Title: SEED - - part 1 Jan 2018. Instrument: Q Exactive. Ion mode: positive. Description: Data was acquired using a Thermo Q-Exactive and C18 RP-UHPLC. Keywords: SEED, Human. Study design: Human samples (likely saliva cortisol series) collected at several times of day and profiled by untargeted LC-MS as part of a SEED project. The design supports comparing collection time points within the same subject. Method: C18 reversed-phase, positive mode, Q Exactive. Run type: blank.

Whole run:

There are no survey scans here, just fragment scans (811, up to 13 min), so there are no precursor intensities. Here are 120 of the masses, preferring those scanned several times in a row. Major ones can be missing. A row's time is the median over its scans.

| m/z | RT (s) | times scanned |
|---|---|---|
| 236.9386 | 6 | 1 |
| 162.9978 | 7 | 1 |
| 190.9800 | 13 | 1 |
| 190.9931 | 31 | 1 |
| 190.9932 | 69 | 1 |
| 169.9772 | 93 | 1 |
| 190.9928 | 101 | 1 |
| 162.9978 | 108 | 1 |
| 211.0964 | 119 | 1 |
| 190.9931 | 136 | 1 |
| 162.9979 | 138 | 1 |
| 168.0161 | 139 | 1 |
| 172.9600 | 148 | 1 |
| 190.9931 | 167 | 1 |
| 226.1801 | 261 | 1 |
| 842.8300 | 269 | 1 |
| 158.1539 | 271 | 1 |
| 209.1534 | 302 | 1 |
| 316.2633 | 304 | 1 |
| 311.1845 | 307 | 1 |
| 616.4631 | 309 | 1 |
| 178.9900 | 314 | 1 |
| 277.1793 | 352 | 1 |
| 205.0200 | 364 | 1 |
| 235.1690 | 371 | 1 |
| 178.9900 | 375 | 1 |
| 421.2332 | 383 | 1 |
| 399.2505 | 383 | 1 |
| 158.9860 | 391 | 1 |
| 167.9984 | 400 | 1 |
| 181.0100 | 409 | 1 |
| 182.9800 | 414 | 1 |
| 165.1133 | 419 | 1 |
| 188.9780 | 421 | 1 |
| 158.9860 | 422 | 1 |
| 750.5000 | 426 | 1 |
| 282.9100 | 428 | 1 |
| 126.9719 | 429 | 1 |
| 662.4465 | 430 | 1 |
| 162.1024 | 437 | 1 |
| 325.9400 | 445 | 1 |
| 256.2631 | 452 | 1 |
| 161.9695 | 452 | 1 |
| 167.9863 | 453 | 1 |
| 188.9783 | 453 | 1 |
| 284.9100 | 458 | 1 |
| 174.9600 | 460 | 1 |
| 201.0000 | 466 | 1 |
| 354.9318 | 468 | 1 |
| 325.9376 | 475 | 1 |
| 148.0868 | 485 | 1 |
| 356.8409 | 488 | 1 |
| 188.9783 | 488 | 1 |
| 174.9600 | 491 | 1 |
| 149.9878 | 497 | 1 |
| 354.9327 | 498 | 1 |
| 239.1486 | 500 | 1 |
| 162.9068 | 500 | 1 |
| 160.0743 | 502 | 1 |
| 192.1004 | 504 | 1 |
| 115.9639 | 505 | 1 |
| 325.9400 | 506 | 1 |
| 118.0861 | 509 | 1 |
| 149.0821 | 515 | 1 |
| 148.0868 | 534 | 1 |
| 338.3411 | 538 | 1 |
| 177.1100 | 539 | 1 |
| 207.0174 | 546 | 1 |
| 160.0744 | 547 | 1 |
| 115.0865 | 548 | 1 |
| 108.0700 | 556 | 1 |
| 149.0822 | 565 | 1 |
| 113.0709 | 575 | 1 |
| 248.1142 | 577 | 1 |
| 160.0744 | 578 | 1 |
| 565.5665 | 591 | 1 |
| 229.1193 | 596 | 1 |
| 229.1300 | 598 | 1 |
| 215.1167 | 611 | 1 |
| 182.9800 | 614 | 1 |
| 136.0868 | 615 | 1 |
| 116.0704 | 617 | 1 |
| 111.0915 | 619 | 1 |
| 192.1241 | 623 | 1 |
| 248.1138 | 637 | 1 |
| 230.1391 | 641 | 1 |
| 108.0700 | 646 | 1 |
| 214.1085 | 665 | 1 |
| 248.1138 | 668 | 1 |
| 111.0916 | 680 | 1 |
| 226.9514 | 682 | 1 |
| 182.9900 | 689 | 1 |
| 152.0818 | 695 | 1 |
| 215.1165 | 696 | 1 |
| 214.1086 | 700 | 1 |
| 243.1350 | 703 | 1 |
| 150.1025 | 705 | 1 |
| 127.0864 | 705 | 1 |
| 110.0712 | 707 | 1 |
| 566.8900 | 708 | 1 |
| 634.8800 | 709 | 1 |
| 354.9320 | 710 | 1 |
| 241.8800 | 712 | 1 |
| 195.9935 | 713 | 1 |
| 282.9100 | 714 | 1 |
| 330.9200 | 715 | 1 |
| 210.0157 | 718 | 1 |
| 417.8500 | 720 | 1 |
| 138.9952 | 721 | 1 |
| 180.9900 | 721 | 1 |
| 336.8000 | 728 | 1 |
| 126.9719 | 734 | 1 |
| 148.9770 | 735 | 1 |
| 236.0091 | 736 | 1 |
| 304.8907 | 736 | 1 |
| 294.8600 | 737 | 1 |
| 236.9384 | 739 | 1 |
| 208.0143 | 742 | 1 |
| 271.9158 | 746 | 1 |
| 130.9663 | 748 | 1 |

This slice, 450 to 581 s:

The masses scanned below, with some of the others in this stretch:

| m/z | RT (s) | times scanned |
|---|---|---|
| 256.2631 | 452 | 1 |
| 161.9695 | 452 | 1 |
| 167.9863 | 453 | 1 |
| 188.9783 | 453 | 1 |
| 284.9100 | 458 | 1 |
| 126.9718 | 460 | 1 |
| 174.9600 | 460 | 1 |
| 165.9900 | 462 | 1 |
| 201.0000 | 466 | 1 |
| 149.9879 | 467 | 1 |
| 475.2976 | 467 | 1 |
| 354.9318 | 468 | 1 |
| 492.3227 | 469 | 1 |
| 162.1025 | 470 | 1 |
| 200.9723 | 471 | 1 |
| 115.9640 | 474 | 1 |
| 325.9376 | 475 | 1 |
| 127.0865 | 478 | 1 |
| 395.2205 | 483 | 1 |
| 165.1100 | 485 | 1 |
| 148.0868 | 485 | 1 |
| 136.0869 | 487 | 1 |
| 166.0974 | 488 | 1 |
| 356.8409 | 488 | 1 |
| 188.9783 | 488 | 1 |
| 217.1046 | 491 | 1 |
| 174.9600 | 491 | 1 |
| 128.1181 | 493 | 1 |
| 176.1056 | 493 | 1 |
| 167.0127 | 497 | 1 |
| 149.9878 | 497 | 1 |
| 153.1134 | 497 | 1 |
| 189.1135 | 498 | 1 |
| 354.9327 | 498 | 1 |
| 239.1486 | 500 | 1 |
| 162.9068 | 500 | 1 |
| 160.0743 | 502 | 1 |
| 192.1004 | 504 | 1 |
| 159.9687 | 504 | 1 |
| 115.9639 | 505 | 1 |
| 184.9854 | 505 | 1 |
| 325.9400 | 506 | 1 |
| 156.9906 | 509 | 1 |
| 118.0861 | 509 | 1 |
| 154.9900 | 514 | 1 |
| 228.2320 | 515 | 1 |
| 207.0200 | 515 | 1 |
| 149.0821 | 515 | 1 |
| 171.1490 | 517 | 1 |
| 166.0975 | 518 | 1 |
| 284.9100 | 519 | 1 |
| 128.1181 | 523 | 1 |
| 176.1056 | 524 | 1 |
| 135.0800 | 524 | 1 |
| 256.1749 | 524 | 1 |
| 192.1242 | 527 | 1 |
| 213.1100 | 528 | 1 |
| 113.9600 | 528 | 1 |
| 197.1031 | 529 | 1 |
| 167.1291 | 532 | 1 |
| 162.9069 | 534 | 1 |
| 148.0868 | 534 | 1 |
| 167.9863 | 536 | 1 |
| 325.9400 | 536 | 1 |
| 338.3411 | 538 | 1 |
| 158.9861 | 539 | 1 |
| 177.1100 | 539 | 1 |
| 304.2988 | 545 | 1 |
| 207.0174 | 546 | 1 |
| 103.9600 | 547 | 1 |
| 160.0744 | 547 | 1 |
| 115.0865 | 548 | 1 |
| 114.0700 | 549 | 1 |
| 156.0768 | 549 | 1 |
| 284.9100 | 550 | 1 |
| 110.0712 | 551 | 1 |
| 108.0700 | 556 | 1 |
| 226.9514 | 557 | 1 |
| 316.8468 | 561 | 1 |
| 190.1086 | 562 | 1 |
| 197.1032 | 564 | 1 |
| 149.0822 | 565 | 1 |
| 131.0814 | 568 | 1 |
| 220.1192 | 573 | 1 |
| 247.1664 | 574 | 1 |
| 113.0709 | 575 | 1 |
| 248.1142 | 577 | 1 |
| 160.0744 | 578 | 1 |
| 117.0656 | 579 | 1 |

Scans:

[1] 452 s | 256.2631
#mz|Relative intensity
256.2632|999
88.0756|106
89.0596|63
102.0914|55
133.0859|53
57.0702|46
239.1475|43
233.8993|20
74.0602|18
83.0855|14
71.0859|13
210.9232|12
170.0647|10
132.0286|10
[M+H]+ of C16H33NO; probably Palmitamide, CCCCCCCCCCCCCCCC(N)=O or a near isomer. Estimated probability 0.85.
Annotated peaks: 256.2632: C16H34NO+ (precursor) | 102.0914: C5H12NO+ | 88.0756: C4H10NO+ | 83.0855: C6H11+ | 74.0602: C3H8NO+ | 71.0859: C5H11+ | 57.0702: C4H9+

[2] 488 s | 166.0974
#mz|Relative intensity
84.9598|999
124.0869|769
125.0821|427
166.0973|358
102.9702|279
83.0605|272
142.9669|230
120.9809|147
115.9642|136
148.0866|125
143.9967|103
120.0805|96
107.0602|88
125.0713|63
Tentative composition C8H12N3O+.

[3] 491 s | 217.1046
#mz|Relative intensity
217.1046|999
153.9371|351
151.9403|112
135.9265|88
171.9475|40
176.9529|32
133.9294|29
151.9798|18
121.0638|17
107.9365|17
Reads as inorganic or metal-containing ion. Estimated probability 0.80.

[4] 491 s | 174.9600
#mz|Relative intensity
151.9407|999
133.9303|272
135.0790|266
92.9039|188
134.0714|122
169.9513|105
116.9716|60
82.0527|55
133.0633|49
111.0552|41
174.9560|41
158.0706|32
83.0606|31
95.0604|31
Reads as inorganic or metal-containing ion. Estimated probability 0.80.

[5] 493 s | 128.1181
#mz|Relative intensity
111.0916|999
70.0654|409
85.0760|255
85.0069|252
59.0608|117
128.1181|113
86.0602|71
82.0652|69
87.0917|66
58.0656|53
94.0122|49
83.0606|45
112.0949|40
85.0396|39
Ion C6H14N3+, likely [M+H]+ of C6H13N3; structure open. Estimated probability 0.88.
Annotated peaks: 128.1181: C6H14N3+ (precursor) | 111.0916: C6H11N2+ loss of NH3 | 87.0917: C4H11N2+ loss of C2H3N | 85.0760: C4H9N2+ loss of C2H5N | 83.0606: C4H7N2+ loss of C2H7N | 82.0652: C5H8N+ loss of CH6N2 | 70.0654: C4H8N+ loss of C2H6N2 | 59.0608: C2H7N2+ loss of C4H7N | 58.0656: C3H8N+ loss of C3H6N2
Structure candidates for C6H13N3 [M+H]+, most likely first: 2-(2-methyl-4,5-dihydroimidazol-1-yl)ethanamine, CC1=NCCN1CCN, p=0.23 | (2-methyl-1,4,5,6-tetrahydropyrimidin-6-yl)methanamine, CC1=NCCC(CN)N1, p=0.06 | 2,6-dimethyl-1,4,5,6-tetrahydropyrimidin-4-amine, CC1=NC(N)CC(C)N1, p=0.04 | something else, p=0.67

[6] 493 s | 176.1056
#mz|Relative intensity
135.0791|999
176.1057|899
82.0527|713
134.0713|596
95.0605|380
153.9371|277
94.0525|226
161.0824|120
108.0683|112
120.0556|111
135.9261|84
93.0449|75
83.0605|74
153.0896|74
Tentative composition C9H15NNaO+. This ion alone may not settle the call. Estimated probability 0.75.

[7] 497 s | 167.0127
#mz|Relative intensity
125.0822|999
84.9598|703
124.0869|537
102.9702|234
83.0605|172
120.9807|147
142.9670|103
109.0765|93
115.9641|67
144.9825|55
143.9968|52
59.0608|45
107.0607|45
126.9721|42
Likely calcium adduct ion: CaC5H7N2O2+. This scan alone may not settle the call. Estimated probability 0.87.

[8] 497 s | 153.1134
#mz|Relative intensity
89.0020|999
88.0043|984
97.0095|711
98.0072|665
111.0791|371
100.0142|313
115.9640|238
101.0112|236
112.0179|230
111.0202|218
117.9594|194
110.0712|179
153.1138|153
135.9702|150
Tentative composition C7H13N4+. Much of the strong signal is not assigned to this ion.

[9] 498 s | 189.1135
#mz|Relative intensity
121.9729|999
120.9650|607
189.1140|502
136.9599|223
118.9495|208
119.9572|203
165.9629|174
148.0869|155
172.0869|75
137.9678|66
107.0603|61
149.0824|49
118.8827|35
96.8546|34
Reads as inorganic or metal-containing ion. Estimated probability 0.80.

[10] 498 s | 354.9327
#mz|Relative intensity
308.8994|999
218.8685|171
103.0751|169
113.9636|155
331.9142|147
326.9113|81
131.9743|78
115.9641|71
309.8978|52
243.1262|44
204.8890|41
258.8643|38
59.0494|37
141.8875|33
Reads as inorganic or metal-containing ion. Estimated probability 0.80.

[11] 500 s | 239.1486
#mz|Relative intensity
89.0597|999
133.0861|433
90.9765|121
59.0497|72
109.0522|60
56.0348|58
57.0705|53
[M+H]+ of C10H22O6; best candidate, uncertain: pentaethylene glycol, OCCOCCOCCOCCOCCO. Estimated probability 0.57.
Annotated peaks: 133.0861: C6H13O3+ | 89.0597: C4H9O2+ | 59.0497: C3H7O+ | 57.0705: C4H9+
Structure candidates for C10H22O6 [M+H]+, most likely first: pentaethylene glycol, OCCOCCOCCOCCOCCO, p=0.57 | something else, p=0.43

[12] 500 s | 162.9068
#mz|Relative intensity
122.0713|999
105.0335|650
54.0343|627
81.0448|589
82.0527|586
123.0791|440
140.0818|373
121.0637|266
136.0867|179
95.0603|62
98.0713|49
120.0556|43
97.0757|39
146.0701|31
Reads as inorganic or metal-containing ion. This scan alone may not settle the call. Estimated probability 0.74.

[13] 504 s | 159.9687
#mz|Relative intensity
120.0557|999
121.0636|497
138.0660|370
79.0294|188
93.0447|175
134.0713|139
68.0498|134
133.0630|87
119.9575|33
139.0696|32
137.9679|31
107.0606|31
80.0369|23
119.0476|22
Reads as inorganic or metal-containing ion. This scan alone may not settle the call. Estimated probability 0.62.

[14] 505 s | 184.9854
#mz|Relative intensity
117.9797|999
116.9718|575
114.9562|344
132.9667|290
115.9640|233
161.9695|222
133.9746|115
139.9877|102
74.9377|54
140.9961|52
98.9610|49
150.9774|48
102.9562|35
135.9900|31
Reads as inorganic or metal-containing ion. Estimated probability 0.80.

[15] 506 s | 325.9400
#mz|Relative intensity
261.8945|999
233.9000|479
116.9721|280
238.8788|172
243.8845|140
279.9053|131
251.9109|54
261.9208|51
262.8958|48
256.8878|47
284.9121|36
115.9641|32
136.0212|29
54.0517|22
Reads as inorganic or metal-containing ion. Estimated probability 0.80.

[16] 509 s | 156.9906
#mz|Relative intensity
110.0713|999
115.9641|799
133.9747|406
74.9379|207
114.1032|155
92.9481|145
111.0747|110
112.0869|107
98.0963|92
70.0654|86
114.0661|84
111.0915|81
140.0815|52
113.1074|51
Reads as inorganic or metal-containing ion. This scan alone may not settle the call. Estimated probability 0.78.

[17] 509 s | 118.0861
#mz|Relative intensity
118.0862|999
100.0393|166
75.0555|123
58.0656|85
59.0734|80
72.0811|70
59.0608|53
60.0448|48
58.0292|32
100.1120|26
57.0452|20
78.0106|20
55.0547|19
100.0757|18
Composition C5H12NO2+; not identified further.

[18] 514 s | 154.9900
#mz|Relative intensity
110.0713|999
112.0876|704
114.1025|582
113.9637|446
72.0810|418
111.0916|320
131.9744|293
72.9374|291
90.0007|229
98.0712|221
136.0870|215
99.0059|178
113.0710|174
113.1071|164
Likely iron adduct ion: FeC4H7N2O+. This scan alone may not settle the call. Estimated probability 0.91.

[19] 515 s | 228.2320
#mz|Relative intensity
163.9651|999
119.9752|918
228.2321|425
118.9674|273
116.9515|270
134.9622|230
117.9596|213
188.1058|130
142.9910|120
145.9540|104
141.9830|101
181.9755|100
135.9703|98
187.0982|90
Reads as inorganic or metal-containing ion. Estimated probability 0.80.

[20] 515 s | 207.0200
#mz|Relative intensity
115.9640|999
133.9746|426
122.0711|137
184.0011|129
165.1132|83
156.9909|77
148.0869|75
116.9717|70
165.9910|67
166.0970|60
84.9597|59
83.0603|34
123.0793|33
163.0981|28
Reads as inorganic or metal-containing ion. Estimated probability 0.80.

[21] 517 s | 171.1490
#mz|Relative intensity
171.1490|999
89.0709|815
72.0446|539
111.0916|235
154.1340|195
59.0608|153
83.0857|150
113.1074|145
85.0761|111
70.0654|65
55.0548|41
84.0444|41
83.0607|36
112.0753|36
Ion C9H19N2O+, likely [M+H]+ of C9H18N2O; structure open. Estimated probability 0.88.
Annotated peaks: 171.1490: C9H19N2O+ (precursor) | 113.1074: C6H13N2+ loss of C3H6O | 112.0753: C6H10NO+ loss of C3H9N | 111.0916: C6H11N2+ loss of C3H8O | 89.0709: C3H9N2O+ loss of C6H10 | 85.0761: C4H9N2+ loss of C5H10O | 84.0444: C4H6NO+ loss of C5H13N | 83.0857: C6H11+ loss of C3H8N2O | 83.0607: C4H7N2+ loss of C5H12O | 72.0446: C3H6NO+ loss of C6H13N | 70.0654: C4H8N+ | 59.0608: C2H7N2+ | 55.0548: C4H7+
Structure candidates for C9H18N2O [M+H]+, most likely first: 3-Cyclohexyl-1,1-dimethylurea, CN(C)C(=O)NC1CCCCC1, p=0.27 | something else, p=0.73

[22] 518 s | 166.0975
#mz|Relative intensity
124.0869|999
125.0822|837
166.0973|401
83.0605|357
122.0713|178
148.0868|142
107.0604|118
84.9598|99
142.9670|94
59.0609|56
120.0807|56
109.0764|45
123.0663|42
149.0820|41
Ion C8H12N3O+, likely [M+H]+ of C8H11N3O; structure open. Estimated probability 0.87.
Annotated peaks: 166.0973: C8H12N3O+ (precursor) | 148.0868: C8H10N3+ loss of H2O | 124.0869: C6H10N3+ loss of C2H2O | 122.0713: C6H8N3+ loss of C2H4O | 109.0764: C6H9N2+ loss of C2H3NO | 107.0604: C6H7N2+ loss of C2H5NO | 83.0605: C4H7N2+ loss of C4H5NO | 59.0609: C2H7N2+
Structure candidates for C8H11N3O [M+H]+, most likely first: N-(2,5-dimethylpyrimidin-4-yl)acetamide, CC(=O)Nc1nc(C)ncc1C (in silico), p=0.09 | CC(=O)Nc1cnc(C)nc1C (in silico), p=0.04 | CC(=O)Nc1nc(C)cnc1C (in silico), p=0.04 | something else, p=0.83

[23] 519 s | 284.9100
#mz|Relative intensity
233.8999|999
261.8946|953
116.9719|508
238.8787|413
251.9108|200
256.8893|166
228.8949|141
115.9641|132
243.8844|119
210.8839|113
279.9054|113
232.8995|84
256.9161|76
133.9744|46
Reads as inorganic or metal-containing ion. Estimated probability 0.80.

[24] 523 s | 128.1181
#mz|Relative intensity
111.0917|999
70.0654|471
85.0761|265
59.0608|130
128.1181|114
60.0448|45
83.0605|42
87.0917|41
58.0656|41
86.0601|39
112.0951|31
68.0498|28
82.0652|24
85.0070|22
Ion C6H14N3+, likely [M+H]+ of C6H13N3; structure open. Estimated probability 0.90.
Annotated peaks: 128.1181: C6H14N3+ (precursor) | 111.0917: C6H11N2+ loss of NH3 | 87.0917: C4H11N2+ loss of C2H3N | 85.0761: C4H9N2+ loss of C2H5N | 83.0605: C4H7N2+ loss of C2H7N | 70.0654: C4H8N+ loss of C2H6N2 | 59.0608: C2H7N2+ loss of C4H7N | 58.0656: C3H8N+ loss of C3H6N2
Structure candidates for C6H13N3 [M+H]+, most likely first: 2-(2-methyl-4,5-dihydroimidazol-1-yl)ethanamine, CC1=NCCN1CCN, p=0.23 | (2-methyl-1,4,5,6-tetrahydropyrimidin-6-yl)methanamine, CC1=NCCC(CN)N1, p=0.06 | 2,6-dimethyl-1,4,5,6-tetrahydropyrimidin-4-amine, CC1=NC(N)CC(C)N1, p=0.04 | something else, p=0.67

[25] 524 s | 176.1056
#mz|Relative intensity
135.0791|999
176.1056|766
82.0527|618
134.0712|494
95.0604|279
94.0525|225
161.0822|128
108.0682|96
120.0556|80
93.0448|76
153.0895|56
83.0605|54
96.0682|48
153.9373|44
Tentative composition C9H15NNaO+. This ion alone may not settle the call. Estimated probability 0.82.

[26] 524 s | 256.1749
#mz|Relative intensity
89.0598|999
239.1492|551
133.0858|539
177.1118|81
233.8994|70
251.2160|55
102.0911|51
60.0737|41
[M+NH4]+ of C10H22O6; probably pentaethylene glycol, OCCOCCOCCOCCOCCO or a near isomer. Estimated probability 0.74.
Annotated peaks: 239.1492: C10H23O6+ loss of NH3 | 177.1118: C8H17O4+ | 133.0858: C6H13O3+ | 89.0598: C4H9O2+
Structure candidates for C10H22O6 [M+NH4]+, most likely first: pentaethylene glycol, OCCOCCOCCOCCOCCO, p=0.45 | something else, p=0.55

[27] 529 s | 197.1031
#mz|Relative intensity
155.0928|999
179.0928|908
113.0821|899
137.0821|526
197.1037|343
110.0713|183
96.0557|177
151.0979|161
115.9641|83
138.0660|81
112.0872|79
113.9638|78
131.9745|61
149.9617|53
Ion C8H13N4O2+, likely [M+H]+ of C8H12N4O2; structure open. Estimated probability 0.86.
Annotated peaks: 197.1037: C8H13N4O2+ (precursor) | 179.0928: C8H11N4O+ loss of H2O | 155.0928: C6H11N4O+ loss of C2H2O | 151.0979: C7H11N4+ loss of CH2O2 | 138.0660: C6H8N3O+ loss of C2H5NO | 137.0821: C6H9N4+ loss of C2H4O2 | 113.0821: C4H9N4+ loss of C4H4O2 | 112.0872: C5H10N3+ loss of C3H3NO2 | 110.0713: C5H8N3+ loss of C3H5NO2 | 96.0557: C4H6N3+

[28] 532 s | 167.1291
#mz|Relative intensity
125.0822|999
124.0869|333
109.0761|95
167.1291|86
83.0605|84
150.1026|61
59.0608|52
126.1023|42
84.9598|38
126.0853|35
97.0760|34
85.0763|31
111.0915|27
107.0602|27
Ion C8H15N4+, likely [M+H]+ of C8H14N4; structure open. Estimated probability 0.87.
Annotated peaks: 167.1291: C8H15N4+ (precursor) | 150.1026: C8H12N3+ loss of NH3 | 126.1023: C6H12N3+ loss of C2H3N | 125.0822: C5H9N4+ loss of C3H6 | 124.0869: C6H10N3+ loss of C2H5N | 109.0761: C6H9N2+ loss of C2H6N2 | 83.0605: C4H7N2+ loss of C4H8N2 | 59.0608: C2H7N2+

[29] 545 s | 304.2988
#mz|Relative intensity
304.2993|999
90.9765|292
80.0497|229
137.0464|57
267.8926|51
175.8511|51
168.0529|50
Tentative composition C21H38N+.

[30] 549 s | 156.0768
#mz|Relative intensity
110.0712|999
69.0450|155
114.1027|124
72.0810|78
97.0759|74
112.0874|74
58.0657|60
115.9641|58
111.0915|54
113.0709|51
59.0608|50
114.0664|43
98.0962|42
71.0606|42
[M+H]+ of C6H9N3O2; best candidate, uncertain: histidine, NC(Cc1c[nH]cn1)C(=O)O. Estimated probability 0.62.
Annotated peaks: 114.0664: C4H8N3O+ loss of C2H2O | 113.0709: C5H9N2O+ loss of HNCO | 112.0874: C5H10N3+ loss of CO2 | 110.0712: C5H8N3+ loss of CH2O2 | 97.0759: C5H9N2+ loss of CHNO2 | 72.0810: C4H10N+ loss of C2N2O2 | 71.0606: C3H7N2+ loss of C3H3NO2 | 69.0450: C3H5N2+ loss of C3H5NO2 | 59.0608: C2H7N2+ loss of C4H3NO2 | 58.0657: C3H8N+ loss of C3H2N2O2
Structure candidates for C6H9N3O2 [M+H]+, most likely first: histidine, NC(Cc1c[nH]cn1)C(=O)O, p=0.62 | something else, p=0.38

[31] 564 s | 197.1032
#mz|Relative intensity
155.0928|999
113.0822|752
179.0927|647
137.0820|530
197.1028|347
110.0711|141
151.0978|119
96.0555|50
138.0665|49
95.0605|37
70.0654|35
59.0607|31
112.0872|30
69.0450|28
Ion C8H13N4O2+, likely [M+H]+ of C8H12N4O2; structure open. Estimated probability 0.87.
Annotated peaks: 197.1028: C8H13N4O2+ (precursor) | 179.0927: C8H11N4O+ loss of H2O | 155.0928: C6H11N4O+ loss of C2H2O | 151.0978: C7H11N4+ loss of CH2O2 | 138.0665: C6H8N3O+ loss of C2H5NO | 137.0820: C6H9N4+ loss of C2H4O2 | 113.0822: C4H9N4+ loss of C4H4O2 | 110.0711: C5H8N3+ loss of C3H5NO2 | 96.0555: C4H6N3+

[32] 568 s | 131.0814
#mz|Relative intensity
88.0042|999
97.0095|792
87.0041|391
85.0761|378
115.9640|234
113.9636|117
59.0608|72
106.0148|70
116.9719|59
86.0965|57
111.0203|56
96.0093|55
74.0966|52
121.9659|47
Tentative composition C5H11N2O2+. Much of the strong signal is not assigned to this ion.

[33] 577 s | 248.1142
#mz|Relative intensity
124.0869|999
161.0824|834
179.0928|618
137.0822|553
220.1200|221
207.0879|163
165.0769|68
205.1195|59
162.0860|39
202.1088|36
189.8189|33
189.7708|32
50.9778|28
Tentative composition C11H14N5O2+. Estimated probability 0.61.
Annotated peaks: 220.1200: C10H14N5O+ loss of CO | 207.0879: C9H11N4O2+ loss of C2H3N | 179.0928: C8H11N4O+ loss of C3H3NO | 165.0769: C7H9N4O+ loss of C4H5NO | 161.0824: C8H9N4+ loss of C3H5NO2 | 137.0822: C6H9N4+ | 124.0869: C6H10N3+

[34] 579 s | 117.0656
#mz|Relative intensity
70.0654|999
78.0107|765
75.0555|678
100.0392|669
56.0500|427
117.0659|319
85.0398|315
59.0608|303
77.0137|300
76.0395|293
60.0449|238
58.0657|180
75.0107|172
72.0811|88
Ion C4H9N2O2+, likely [M+H]+ of C4H8N2O2; structure open. Estimated probability 0.87.
Annotated peaks: 117.0659: C4H9N2O2+ (precursor) | 100.0392: C4H6NO2+ loss of NH3 | 85.0398: C3H5N2O+ loss of CH4O | 76.0395: C2H6NO2+ loss of C2H3N | 75.0555: C2H7N2O+ loss of C2H2O | 60.0449: C2H6NO+ loss of C2H3NO | 59.0608: C2H7N2+ loss of C2H2O2 | 58.0657: C3H8N+ loss of CHNO2 | 56.0500: C3H6N+ loss of CH3NO2

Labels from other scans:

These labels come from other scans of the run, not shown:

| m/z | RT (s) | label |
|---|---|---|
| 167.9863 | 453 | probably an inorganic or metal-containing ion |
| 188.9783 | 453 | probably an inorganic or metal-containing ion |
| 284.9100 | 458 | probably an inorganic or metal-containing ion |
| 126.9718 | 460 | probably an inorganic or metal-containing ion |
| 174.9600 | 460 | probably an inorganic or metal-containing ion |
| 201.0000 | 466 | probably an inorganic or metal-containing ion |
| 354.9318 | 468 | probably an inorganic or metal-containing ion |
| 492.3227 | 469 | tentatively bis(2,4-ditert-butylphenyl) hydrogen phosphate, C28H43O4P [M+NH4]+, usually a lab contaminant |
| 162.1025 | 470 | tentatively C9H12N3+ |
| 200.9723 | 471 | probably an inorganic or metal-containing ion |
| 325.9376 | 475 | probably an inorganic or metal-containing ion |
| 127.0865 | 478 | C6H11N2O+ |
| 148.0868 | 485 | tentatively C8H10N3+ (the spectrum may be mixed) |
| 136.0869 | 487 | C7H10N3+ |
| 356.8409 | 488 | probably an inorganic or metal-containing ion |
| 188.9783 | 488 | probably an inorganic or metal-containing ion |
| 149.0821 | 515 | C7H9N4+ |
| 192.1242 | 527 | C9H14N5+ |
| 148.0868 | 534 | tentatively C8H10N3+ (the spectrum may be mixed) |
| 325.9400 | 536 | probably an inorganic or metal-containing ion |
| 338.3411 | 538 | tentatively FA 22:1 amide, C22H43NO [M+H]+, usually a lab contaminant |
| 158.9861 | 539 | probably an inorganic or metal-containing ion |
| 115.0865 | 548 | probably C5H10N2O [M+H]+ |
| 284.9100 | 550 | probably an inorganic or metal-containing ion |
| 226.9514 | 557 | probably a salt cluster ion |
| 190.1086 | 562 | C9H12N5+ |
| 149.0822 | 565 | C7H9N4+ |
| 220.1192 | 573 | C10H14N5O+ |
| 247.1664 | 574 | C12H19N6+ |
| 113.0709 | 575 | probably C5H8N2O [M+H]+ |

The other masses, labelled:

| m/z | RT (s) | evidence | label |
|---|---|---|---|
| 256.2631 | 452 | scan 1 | likely Palmitamide or an isomer, C16H33NO [M+H]+, usually a lab contaminant |
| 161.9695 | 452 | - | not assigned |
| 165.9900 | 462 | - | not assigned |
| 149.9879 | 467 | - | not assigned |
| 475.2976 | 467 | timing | probably [M+H]+ of the molecule that gives 492.3227 (C28H43O4P), usually a lab contaminant |
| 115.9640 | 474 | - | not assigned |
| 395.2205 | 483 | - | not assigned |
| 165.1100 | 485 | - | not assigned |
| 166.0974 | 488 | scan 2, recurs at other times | tentatively C8H12N3O+ (perhaps background, or a peak's tail) |
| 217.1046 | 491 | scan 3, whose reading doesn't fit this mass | not assigned |
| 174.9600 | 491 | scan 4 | probably an inorganic or metal-containing ion |
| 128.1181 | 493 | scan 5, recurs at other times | probably C6H13N3 [M+H]+ (perhaps background, or a peak's tail) |
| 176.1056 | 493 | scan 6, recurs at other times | tentatively C9H15NNaO+ (perhaps background, or a peak's tail) |
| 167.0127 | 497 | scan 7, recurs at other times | probably a calcium adduct ion (perhaps background, or a peak's tail) |
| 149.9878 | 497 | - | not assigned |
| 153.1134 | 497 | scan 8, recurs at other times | tentatively C7H13N4+ (the spectrum may be mixed) (perhaps background, or a peak's tail) |
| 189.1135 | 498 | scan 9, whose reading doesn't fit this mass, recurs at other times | not assigned (perhaps background, or a peak's tail) |
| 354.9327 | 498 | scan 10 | probably an inorganic or metal-containing ion |
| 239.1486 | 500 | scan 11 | tentatively pentaethylene glycol, C10H22O6 [M+H]+, usually a lab contaminant |
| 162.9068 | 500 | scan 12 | probably an inorganic or metal-containing ion |
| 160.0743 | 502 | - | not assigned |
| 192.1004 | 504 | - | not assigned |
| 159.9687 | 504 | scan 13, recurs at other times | probably an inorganic or metal-containing ion (perhaps background, or a peak's tail) |
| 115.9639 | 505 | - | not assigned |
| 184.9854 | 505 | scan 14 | probably an inorganic or metal-containing ion |
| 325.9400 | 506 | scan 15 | probably an inorganic or metal-containing ion |
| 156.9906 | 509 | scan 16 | probably an inorganic or metal-containing ion |
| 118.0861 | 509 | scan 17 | probably C5H12NO2+ |
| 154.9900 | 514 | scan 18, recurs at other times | probably an iron adduct ion (perhaps background, or a peak's tail) |
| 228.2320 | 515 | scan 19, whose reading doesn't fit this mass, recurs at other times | not assigned (perhaps background, or a peak's tail) |
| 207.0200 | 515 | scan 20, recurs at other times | probably an inorganic or metal-containing ion (perhaps background, or a peak's tail) |
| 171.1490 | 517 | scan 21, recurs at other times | probably C9H18N2O [M+H]+ (perhaps background, or a peak's tail) |
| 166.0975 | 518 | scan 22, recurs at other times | probably C8H11N3O [M+H]+ (perhaps background, or a peak's tail) |
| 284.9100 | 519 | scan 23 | probably an inorganic or metal-containing ion |
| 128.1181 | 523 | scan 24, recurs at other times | probably C6H13N3 [M+H]+ (perhaps background, or a peak's tail) |
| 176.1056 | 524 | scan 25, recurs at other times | tentatively C9H15NNaO+ (perhaps background, or a peak's tail) |
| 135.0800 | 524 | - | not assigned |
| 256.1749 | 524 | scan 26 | likely pentaethylene glycol or an isomer, C10H22O6 [M+NH4]+, usually a lab contaminant |
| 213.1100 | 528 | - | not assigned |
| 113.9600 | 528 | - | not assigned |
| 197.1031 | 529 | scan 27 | probably C8H12N4O2 [M+H]+ |
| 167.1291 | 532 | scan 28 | probably C8H14N4 [M+H]+ |
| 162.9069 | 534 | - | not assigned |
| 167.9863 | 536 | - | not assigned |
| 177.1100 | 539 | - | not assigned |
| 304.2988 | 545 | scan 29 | tentatively C21H38N+ |
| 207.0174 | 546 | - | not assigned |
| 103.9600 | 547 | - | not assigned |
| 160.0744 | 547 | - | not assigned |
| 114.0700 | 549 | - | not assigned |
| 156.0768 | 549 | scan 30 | tentatively histidine, C6H9N3O2 [M+H]+ |
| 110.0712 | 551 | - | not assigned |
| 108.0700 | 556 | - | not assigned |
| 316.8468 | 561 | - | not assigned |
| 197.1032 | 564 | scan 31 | probably C8H12N4O2 [M+H]+ |
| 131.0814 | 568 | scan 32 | tentatively C5H11N2O2+ (the spectrum may be mixed) |
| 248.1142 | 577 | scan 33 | tentatively C11H14N5O2+ |
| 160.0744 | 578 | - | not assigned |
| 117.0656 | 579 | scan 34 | probably C4H8N2O2 [M+H]+ |

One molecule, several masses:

- At 469 s, 2 masses probably come from one molecule, tentatively bis(2,4-ditert-butylphenyl) hydrogen phosphate (C28H43O4P), usually a lab contaminant: 492.3227 [M+NH4]+ and 475.2976 [M+H]+.